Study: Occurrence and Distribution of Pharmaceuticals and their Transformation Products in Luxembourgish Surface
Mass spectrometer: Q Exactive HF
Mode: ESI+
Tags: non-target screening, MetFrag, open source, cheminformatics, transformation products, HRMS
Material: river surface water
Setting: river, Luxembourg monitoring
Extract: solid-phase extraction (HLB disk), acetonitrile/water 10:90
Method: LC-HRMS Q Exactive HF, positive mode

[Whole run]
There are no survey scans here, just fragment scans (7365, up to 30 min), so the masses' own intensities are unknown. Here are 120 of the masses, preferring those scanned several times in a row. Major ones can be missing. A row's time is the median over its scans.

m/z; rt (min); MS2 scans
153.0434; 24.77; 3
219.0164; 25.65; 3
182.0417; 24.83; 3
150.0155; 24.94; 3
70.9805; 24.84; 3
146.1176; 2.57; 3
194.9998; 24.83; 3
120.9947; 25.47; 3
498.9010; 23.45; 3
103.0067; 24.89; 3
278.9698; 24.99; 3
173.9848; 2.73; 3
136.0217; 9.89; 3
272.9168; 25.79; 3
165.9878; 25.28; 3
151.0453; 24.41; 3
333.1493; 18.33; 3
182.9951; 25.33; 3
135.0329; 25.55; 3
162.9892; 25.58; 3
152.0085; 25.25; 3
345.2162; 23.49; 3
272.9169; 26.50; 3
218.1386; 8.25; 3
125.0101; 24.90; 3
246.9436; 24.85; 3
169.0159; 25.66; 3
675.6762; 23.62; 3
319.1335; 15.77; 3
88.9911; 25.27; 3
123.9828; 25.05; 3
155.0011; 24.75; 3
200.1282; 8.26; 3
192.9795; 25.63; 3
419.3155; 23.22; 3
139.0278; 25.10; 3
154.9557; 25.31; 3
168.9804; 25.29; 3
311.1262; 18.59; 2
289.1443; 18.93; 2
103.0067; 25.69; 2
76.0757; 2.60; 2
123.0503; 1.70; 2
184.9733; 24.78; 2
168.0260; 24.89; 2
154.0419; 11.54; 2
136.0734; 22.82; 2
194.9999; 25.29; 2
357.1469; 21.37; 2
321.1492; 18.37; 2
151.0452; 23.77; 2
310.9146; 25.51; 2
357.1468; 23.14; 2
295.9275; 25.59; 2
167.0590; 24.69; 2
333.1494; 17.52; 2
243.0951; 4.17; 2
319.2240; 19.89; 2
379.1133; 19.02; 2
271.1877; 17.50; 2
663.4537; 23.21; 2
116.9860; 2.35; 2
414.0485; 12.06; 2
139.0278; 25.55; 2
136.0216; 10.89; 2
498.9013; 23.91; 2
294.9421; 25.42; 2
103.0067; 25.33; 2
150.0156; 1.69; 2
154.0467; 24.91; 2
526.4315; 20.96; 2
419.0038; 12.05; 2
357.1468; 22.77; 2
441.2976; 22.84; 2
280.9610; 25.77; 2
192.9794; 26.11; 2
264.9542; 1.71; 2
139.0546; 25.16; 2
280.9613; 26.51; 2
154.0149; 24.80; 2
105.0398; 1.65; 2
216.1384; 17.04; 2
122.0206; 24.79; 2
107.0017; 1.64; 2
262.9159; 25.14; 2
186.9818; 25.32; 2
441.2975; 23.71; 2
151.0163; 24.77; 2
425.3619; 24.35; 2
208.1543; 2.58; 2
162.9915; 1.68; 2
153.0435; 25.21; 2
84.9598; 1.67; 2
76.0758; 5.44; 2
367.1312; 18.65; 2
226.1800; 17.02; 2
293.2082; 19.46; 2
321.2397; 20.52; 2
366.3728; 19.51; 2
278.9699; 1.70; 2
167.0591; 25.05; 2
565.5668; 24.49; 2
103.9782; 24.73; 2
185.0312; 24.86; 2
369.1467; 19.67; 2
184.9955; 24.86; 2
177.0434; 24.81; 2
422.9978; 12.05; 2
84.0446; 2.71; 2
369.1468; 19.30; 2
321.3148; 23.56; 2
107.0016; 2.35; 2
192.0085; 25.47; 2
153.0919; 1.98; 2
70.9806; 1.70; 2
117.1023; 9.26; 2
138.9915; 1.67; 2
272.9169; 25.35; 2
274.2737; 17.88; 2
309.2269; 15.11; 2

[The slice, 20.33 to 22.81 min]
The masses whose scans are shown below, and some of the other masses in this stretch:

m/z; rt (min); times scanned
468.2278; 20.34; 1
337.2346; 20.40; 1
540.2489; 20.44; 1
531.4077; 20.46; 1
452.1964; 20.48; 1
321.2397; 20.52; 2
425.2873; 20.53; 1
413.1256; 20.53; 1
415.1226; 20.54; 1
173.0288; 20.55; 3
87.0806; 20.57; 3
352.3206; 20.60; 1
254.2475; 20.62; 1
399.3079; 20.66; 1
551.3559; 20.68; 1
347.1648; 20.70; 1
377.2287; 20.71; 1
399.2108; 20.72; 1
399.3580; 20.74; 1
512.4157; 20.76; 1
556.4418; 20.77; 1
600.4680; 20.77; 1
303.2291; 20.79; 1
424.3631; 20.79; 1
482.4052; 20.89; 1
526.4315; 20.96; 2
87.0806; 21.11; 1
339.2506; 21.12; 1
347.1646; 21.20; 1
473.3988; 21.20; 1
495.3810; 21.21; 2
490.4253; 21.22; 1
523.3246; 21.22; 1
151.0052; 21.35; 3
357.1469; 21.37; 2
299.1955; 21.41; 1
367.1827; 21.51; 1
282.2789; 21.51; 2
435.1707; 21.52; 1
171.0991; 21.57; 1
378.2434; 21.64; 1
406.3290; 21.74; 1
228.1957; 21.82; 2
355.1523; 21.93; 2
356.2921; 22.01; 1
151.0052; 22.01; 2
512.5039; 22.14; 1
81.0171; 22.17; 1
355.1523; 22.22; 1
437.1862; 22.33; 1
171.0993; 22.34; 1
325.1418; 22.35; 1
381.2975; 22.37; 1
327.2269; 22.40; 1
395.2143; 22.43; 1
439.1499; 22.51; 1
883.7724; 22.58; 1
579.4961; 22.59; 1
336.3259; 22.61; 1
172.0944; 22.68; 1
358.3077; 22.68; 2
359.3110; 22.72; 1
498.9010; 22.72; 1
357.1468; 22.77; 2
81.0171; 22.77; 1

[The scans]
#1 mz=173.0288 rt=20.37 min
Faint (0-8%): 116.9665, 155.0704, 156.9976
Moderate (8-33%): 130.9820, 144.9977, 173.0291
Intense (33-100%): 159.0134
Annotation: Precursor loses C2H4 to 144.9977, C3H6 to 130.9820. Formula: undetermined. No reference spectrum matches.

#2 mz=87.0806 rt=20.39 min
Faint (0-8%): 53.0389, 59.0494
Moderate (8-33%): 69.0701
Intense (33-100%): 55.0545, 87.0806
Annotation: C5H11O+; most likely C5H10O as [M+H]+. No structure assigned. (p = 1.00). Likely class: Organooxygen compounds.
Chance of each structure for C5H10O [M+H]+: Pentanal, CCCCC=O, p=0.06; 2-Pentanone, CCCC(C)=O, p=0.05; Isovaleraldehyde, CC(C)CC=O, p=0.05; other, p=0.84
Annotated peaks: 55.0545 C4H7+; 69.0701 C5H9+; 87.0806 precursor

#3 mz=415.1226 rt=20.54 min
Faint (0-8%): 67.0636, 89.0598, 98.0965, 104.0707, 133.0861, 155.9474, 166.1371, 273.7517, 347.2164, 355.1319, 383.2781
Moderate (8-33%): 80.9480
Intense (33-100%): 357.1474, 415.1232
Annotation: Fragments with one fitting formula: 104.0707 C4H10NO2+, 89.0598 C4H9O2+. Candidate ion formulas, none certain: C20H20FN4O3S+, score 0.83; C23H19N4O2S+, score 0.11. The first would be C20H19FN4O3S as [M+H]+. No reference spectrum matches.

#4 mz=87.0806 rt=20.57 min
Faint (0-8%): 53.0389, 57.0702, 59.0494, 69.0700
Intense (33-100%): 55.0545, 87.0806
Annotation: C5H11O+; most likely C5H10O as [M+H]+. No structure assigned. (p = 1.00). Likely class: Organooxygen compounds.
Chance of each structure for C5H10O [M+H]+: Pentanal, CCCCC=O, p=0.06; 2-Pentanone, CCCC(C)=O, p=0.05; Isovaleraldehyde, CC(C)CC=O, p=0.05; other, p=0.84
Annotated peaks: 55.0545 C4H7+; 59.0494 C3H7O+; 69.0700 C5H9+; 87.0806 precursor

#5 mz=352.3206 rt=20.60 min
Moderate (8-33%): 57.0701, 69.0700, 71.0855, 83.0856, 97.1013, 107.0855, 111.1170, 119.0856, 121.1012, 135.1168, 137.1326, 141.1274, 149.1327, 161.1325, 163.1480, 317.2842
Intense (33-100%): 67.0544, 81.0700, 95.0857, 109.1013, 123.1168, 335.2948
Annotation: Tentatively the lipid FA 22:3 (C22H38O2, [M+NH4]+). (p = 0.50).
Annotated peaks: 57.0701 C4H9+; 67.0544 C5H7+; 69.0700 C5H9+; 71.0855 C5H11+; 81.0700 C6H9+; 83.0856 C6H11+; 95.0857 C7H11+; 97.1013 C7H13+; 107.0855 C8H11+; 109.1013 C8H13+; 111.1170 C8H15+; 119.0856 C9H11+; 121.1012 C9H13+; 123.1168 C9H15+; 135.1168 C10H15+; 137.1326 C10H17+; 141.1274 C9H17O+; 149.1327 C11H17+; 161.1325 C12H17+; 163.1480 C12H19+; 317.2842 C22H37O+; 335.2948 C22H39O2+

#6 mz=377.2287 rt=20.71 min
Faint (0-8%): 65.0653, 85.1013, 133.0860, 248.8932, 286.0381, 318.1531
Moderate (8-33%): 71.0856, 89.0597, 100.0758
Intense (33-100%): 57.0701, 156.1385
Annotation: Candidate ion formulas, none certain: C17H33N2O7+, score 0.76. Under C17H33N2O7+: assigned ions: 156.1385 C9H18NO+, 133.0860 C6H13O3+, 100.0758 C5H10NO+, 89.0597 C4H9O2+, 85.1013 C6H13+, 71.0856 C5H11+, 57.0701 C4H9+. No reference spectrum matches.

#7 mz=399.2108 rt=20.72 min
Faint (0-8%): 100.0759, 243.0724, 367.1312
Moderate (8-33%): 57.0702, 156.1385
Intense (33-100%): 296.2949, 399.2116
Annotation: Fragments with one fitting formula: 156.1385 C9H18NO+, 100.0759 C5H10NO+, 57.0702 C4H9+. Formula: undetermined. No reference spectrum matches.

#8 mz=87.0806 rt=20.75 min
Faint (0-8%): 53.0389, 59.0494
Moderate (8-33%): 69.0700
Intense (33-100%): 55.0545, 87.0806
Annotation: C5H11O+; most likely C5H10O as [M+H]+. No structure assigned. (p = 1.00). Likely class: Organooxygen compounds.
Chance of each structure for C5H10O [M+H]+: Pentanal, CCCCC=O, p=0.06; 2-Pentanone, CCCC(C)=O, p=0.05; Isovaleraldehyde, CC(C)CC=O, p=0.05; other, p=0.84
Annotated peaks: 55.0545 C4H7+; 69.0700 C5H9+; 87.0806 precursor

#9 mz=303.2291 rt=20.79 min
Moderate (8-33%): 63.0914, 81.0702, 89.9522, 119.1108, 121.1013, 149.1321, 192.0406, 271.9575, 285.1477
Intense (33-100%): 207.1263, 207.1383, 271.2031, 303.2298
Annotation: Ion formula probably C18H32NaO2+. This scan alone may not settle the call.

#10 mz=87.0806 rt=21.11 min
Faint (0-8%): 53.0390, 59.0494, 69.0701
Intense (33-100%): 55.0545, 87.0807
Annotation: C5H11O+; most likely C5H10O as [M+H]+. No structure assigned. (p = 1.00). Likely class: Organooxygen compounds.
Chance of each structure for C5H10O [M+H]+: Pentanal, CCCCC=O, p=0.06; 2-Pentanone, CCCC(C)=O, p=0.05; Isovaleraldehyde, CC(C)CC=O, p=0.05; other, p=0.84
Annotated peaks: 55.0545 C4H7+; 69.0701 C5H9+; 87.0807 precursor

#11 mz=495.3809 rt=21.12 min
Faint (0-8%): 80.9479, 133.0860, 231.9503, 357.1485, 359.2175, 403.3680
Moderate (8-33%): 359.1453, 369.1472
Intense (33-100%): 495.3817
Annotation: Ion formula C31H52NaO3+; adduct and structure open. Another ion of the same compound would help confirm this.

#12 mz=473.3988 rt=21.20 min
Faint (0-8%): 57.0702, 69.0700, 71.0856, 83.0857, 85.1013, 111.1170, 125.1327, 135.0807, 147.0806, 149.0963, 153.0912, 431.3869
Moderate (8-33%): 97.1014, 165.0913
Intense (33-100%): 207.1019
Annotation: C31H52O3, seen as [M+H]+. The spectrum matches alpha-TOCHOPHERYL ACETATE, CC(=O)Oc1c(C)c(C)c2c(c1C)CCC(C)(CCCC(C)CCCC(C)CCCC(C)C)O2 (MSI level 2). Chain, branch and double-bond positions are not determined. (Lipids and lipid-like molecules > Prenol lipids).
Annotated peaks: 57.0702 C4H9+; 69.0700 C5H9+; 71.0856 C5H11+; 83.0857 C6H11+; 85.1013 C6H13+; 97.1014 C7H13+; 111.1170 C8H15+; 125.1327 C9H17+; 135.0807 C9H11O+; 147.0806 C10H11O+; 149.0963 C10H13O+; 153.0912 C9H13O2+; 165.0913 C10H13O2+; 207.1019 C12H15O3+; 431.3869 C29H51O2+

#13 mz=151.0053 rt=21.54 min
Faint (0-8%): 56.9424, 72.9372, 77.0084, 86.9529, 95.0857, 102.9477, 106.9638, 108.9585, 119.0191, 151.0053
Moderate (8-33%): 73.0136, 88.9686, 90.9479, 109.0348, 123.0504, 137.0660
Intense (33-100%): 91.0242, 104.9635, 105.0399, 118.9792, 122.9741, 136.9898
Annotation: Reads as iron adduct ion (FeC3H11O3+). (p = 0.97)

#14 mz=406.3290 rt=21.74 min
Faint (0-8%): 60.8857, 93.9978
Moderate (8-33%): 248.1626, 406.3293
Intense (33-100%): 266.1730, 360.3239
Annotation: Ion formula probably C23H45NNaO3+. (p = 0.51).
Annotated peaks: 248.1626 C13H23NNaO2+; 266.1730 C13H25NNaO3+; 360.3239 C22H43NNaO+; 406.3293 precursor

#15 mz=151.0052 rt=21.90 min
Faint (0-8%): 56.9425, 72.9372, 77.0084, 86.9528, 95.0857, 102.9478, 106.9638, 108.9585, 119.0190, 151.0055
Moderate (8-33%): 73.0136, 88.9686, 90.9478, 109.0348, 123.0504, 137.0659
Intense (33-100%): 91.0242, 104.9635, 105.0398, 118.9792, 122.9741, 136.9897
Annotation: Reads as iron adduct ion (FeC3H11O3+). (p = 0.97)

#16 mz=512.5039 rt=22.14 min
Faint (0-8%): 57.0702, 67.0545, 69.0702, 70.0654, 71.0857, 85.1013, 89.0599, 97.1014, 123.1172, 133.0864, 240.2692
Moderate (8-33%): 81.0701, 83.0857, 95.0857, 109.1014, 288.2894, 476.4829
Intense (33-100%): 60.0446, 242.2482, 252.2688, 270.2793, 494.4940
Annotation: C32H66NO3+; most likely C32H65NO3 as [M+H]+. No structure assigned. (p = 0.98). Likely class: Sphingolipids.
Annotated peaks: 57.0702 C4H9+; 60.0446 C2H6NO+; 67.0545 C5H7+; 69.0702 C5H9+; 70.0654 C4H8N+; 71.0857 C5H11+; 81.0701 C6H9+; 83.0857 C6H11+; 95.0857 C7H11+; 97.1014 C7H13+; 109.1014 C8H13+; 123.1172 C9H15+; 240.2692 C16H34N+; 242.2482 C15H32NO+; 252.2688 C17H34N+; 270.2793 C17H36NO+; 288.2894 C17H38NO2+; 476.4829 C32H62NO+; 494.4940 C32H64NO2+

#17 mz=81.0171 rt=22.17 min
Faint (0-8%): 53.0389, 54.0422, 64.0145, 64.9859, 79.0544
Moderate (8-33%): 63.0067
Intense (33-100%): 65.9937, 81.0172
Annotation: Precursor loses H2O to 63.0067. Formula: undetermined. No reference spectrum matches.

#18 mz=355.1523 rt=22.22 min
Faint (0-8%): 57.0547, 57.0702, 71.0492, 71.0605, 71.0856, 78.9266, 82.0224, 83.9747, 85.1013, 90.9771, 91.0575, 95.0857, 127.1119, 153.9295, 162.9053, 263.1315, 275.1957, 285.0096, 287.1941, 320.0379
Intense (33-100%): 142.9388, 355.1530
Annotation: Fragments with one fitting formula: 127.1119 C8H15O+, 95.0857 C7H11+, 71.0856 C5H11+, 57.0702 C4H9+. Candidate ion formulas, none certain: C15H32O3PS2+, score 0.10. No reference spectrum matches.

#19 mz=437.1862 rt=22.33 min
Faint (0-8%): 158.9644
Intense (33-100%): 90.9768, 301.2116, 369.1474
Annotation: Candidate ion formulas, none certain: C18H34N2O6PS+, score 0.15. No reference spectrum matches.

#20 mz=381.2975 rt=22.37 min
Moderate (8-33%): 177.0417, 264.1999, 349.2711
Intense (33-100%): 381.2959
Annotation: Ion formula probably C21H42NaO4+.

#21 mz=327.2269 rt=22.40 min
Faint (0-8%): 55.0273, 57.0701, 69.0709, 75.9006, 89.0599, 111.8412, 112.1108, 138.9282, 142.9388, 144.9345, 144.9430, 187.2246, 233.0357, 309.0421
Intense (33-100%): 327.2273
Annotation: Fragments with one fitting formula: 89.0599 C4H9O2+, 57.0701 C4H9+. Often a marker: 89.0599 (polyethylene glycol unit); isomers are possible. Formula: undetermined. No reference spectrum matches.

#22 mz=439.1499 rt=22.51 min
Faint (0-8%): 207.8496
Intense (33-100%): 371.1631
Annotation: Candidate ion formulas, none certain: C26H24NaO5+, score 0.12. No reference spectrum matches.

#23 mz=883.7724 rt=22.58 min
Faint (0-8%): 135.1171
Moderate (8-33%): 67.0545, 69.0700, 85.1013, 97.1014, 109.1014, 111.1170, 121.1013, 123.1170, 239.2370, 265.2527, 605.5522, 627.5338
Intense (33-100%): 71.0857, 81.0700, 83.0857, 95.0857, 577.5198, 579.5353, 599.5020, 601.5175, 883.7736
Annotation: C55H104NaO6+; most likely C55H104O6 as [M+Na]+. No structure assigned. (p = 0.92). Likely class: Glycerolipids.
Annotated peaks: 67.0545 C5H7+; 69.0700 C5H9+; 71.0857 C5H11+; 81.0700 C6H9+; 83.0857 C6H11+; 85.1013 C6H13+; 95.0857 C7H11+; 97.1014 C7H13+; 109.1014 C8H13+; 111.1170 C8H15+; 121.1013 C9H13+; 123.1170 C9H15+; 135.1171 C10H15+; 239.2370 C16H31O+; 265.2527 C18H33O+; 599.5020 C37H68NaO4+; 605.5522 C39H73O4+; 627.5338 C39H72NaO4+; 883.7736 precursor

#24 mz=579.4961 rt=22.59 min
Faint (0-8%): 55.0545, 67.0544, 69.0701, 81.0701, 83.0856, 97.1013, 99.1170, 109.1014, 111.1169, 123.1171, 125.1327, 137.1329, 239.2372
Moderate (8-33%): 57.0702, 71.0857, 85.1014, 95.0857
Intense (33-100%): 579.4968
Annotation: Fragments with one fitting formula: 137.1329 C10H17+, 125.1327 C9H17+, 123.1171 C9H15+, 111.1169 C8H15+, 109.1014 C8H13+, 97.1013 C7H13+, 95.0857 C7H11+, 85.1014 C6H13+, 83.0856 C6H11+, 81.0701 C6H9+, 71.0857 C5H11+, 69.0701 C5H9+, 67.0544 C5H7+, 57.0702 C4H9+, 55.0545 C4H7+. Candidate ion formulas, none certain: C36H67O5+, score 0.47. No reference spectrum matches.

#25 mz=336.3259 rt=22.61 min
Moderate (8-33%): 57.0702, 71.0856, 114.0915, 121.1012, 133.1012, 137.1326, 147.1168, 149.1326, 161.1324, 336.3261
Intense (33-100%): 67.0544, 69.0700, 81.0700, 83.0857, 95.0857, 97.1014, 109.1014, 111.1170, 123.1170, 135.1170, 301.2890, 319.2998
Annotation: C22H42NO+; most likely C22H41NO as [M+H]+. No structure assigned. (p = 0.93).
Annotated peaks: 57.0702 C4H9+; 67.0544 C5H7+; 69.0700 C5H9+; 71.0856 C5H11+; 81.0700 C6H9+; 83.0857 C6H11+; 95.0857 C7H11+; 97.1014 C7H13+; 109.1014 C8H13+; 111.1170 C8H15+; 114.0915 C6H12NO+; 121.1012 C9H13+; 123.1170 C9H15+; 133.1012 C10H13+; 135.1170 C10H15+; 137.1326 C10H17+; 147.1168 C11H15+; 149.1326 C11H17+; 161.1324 C12H17+; 301.2890 C22H37+; 319.2998 C22H39O+; 336.3261 precursor

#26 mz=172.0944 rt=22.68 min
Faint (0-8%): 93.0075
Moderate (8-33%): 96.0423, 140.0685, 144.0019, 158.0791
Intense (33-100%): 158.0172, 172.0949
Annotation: Reads as magnesium adduct ion (MgC7H16O3+). (p = 0.76)

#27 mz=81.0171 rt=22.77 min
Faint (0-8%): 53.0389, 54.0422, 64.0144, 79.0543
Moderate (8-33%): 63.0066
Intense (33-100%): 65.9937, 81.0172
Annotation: Precursor loses H2O to 63.0066. Formula: undetermined. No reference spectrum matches.

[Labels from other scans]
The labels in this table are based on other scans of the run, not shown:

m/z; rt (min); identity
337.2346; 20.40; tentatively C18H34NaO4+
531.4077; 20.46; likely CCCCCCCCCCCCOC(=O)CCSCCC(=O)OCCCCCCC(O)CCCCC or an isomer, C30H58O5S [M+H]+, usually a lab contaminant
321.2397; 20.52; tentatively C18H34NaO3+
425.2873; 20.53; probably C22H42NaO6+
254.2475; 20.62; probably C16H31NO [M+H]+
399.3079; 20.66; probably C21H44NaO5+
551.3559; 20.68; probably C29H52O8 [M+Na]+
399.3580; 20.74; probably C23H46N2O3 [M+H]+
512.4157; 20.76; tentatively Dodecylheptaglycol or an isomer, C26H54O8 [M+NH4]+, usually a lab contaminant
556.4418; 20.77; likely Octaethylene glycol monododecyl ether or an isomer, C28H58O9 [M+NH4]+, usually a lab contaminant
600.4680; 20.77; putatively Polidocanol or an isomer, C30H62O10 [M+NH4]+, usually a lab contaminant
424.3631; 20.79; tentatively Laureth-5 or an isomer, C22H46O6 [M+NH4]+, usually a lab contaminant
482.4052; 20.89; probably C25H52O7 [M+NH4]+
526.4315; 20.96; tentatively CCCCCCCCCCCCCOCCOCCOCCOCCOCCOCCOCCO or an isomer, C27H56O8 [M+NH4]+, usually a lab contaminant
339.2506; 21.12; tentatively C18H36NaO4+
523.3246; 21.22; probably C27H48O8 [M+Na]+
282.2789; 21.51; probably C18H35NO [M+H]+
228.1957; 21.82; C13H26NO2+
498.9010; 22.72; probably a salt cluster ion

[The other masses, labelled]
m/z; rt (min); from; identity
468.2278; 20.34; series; probably a PEG-type polymer or detergent, in a series with steps of C2H4O
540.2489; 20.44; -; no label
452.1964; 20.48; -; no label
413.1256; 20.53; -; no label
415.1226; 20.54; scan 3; no label
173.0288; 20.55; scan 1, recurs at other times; no label (perhaps background, or a peak's tail)
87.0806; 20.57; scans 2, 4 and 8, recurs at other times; probably C5H10O [M+H]+ (perhaps background, or a peak's tail)
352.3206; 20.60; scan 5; tentatively FA 22:3, C22H38O2 [M+NH4]+
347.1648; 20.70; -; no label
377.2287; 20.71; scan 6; no label
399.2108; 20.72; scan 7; no label
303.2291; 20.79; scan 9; tentatively C18H32NaO2+
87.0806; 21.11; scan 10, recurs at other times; probably C5H10O [M+H]+ (perhaps background, or a peak's tail)
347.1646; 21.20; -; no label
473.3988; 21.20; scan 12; putatively alpha-TOCHOPHERYL ACETATE or an isomer, C31H52O3 [M+H]+
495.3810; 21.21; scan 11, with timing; probably [M+Na]+ of the molecule that gives 473.3988 (putatively alpha-TOCHOPHERYL ACETATE or an isomer)
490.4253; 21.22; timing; probably [M+NH4]+ of the molecule that gives 473.3988 (putatively alpha-TOCHOPHERYL ACETATE or an isomer)
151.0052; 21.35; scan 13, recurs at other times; probably an iron adduct ion (perhaps background, or a peak's tail)
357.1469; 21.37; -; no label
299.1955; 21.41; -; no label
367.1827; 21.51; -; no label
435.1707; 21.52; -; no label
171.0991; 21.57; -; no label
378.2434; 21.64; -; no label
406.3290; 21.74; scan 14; tentatively C23H45NNaO3+
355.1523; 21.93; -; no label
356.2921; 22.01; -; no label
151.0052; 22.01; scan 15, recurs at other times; probably an iron adduct ion (perhaps background, or a peak's tail)
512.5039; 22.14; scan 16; probably C32H65NO3 [M+H]+
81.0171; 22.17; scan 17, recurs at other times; no label (perhaps background, or a peak's tail)
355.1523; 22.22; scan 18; no label
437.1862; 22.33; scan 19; no label
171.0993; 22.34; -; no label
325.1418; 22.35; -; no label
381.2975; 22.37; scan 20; tentatively C21H42NaO4+
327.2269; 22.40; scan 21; no label
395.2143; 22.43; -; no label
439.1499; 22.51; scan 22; no label
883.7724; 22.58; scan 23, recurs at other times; probably C55H104O6 [M+Na]+ (perhaps background, or a peak's tail)
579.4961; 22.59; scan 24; no label
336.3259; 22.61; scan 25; probably C22H41NO [M+H]+
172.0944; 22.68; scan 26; probably a magnesium adduct ion
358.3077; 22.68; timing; probably [M+Na]+ of the molecule that gives 336.3259 (C22H41NO)
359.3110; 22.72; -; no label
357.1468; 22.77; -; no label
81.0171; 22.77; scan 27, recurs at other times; no label (perhaps background, or a peak's tail)

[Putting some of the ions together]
- At 21.20 min, 3 masses probably come from one molecule, putatively alpha-TOCHOPHERYL ACETATE or an isomer (C31H52O3): 473.3988 [M+H]+, 495.3810 [M+Na]+ and 490.4253 [M+NH4]+.
- At 22.61 min, 2 masses probably come from one molecule, C22H41NO: 336.3259 [M+H]+ and 358.3077 [M+Na]+.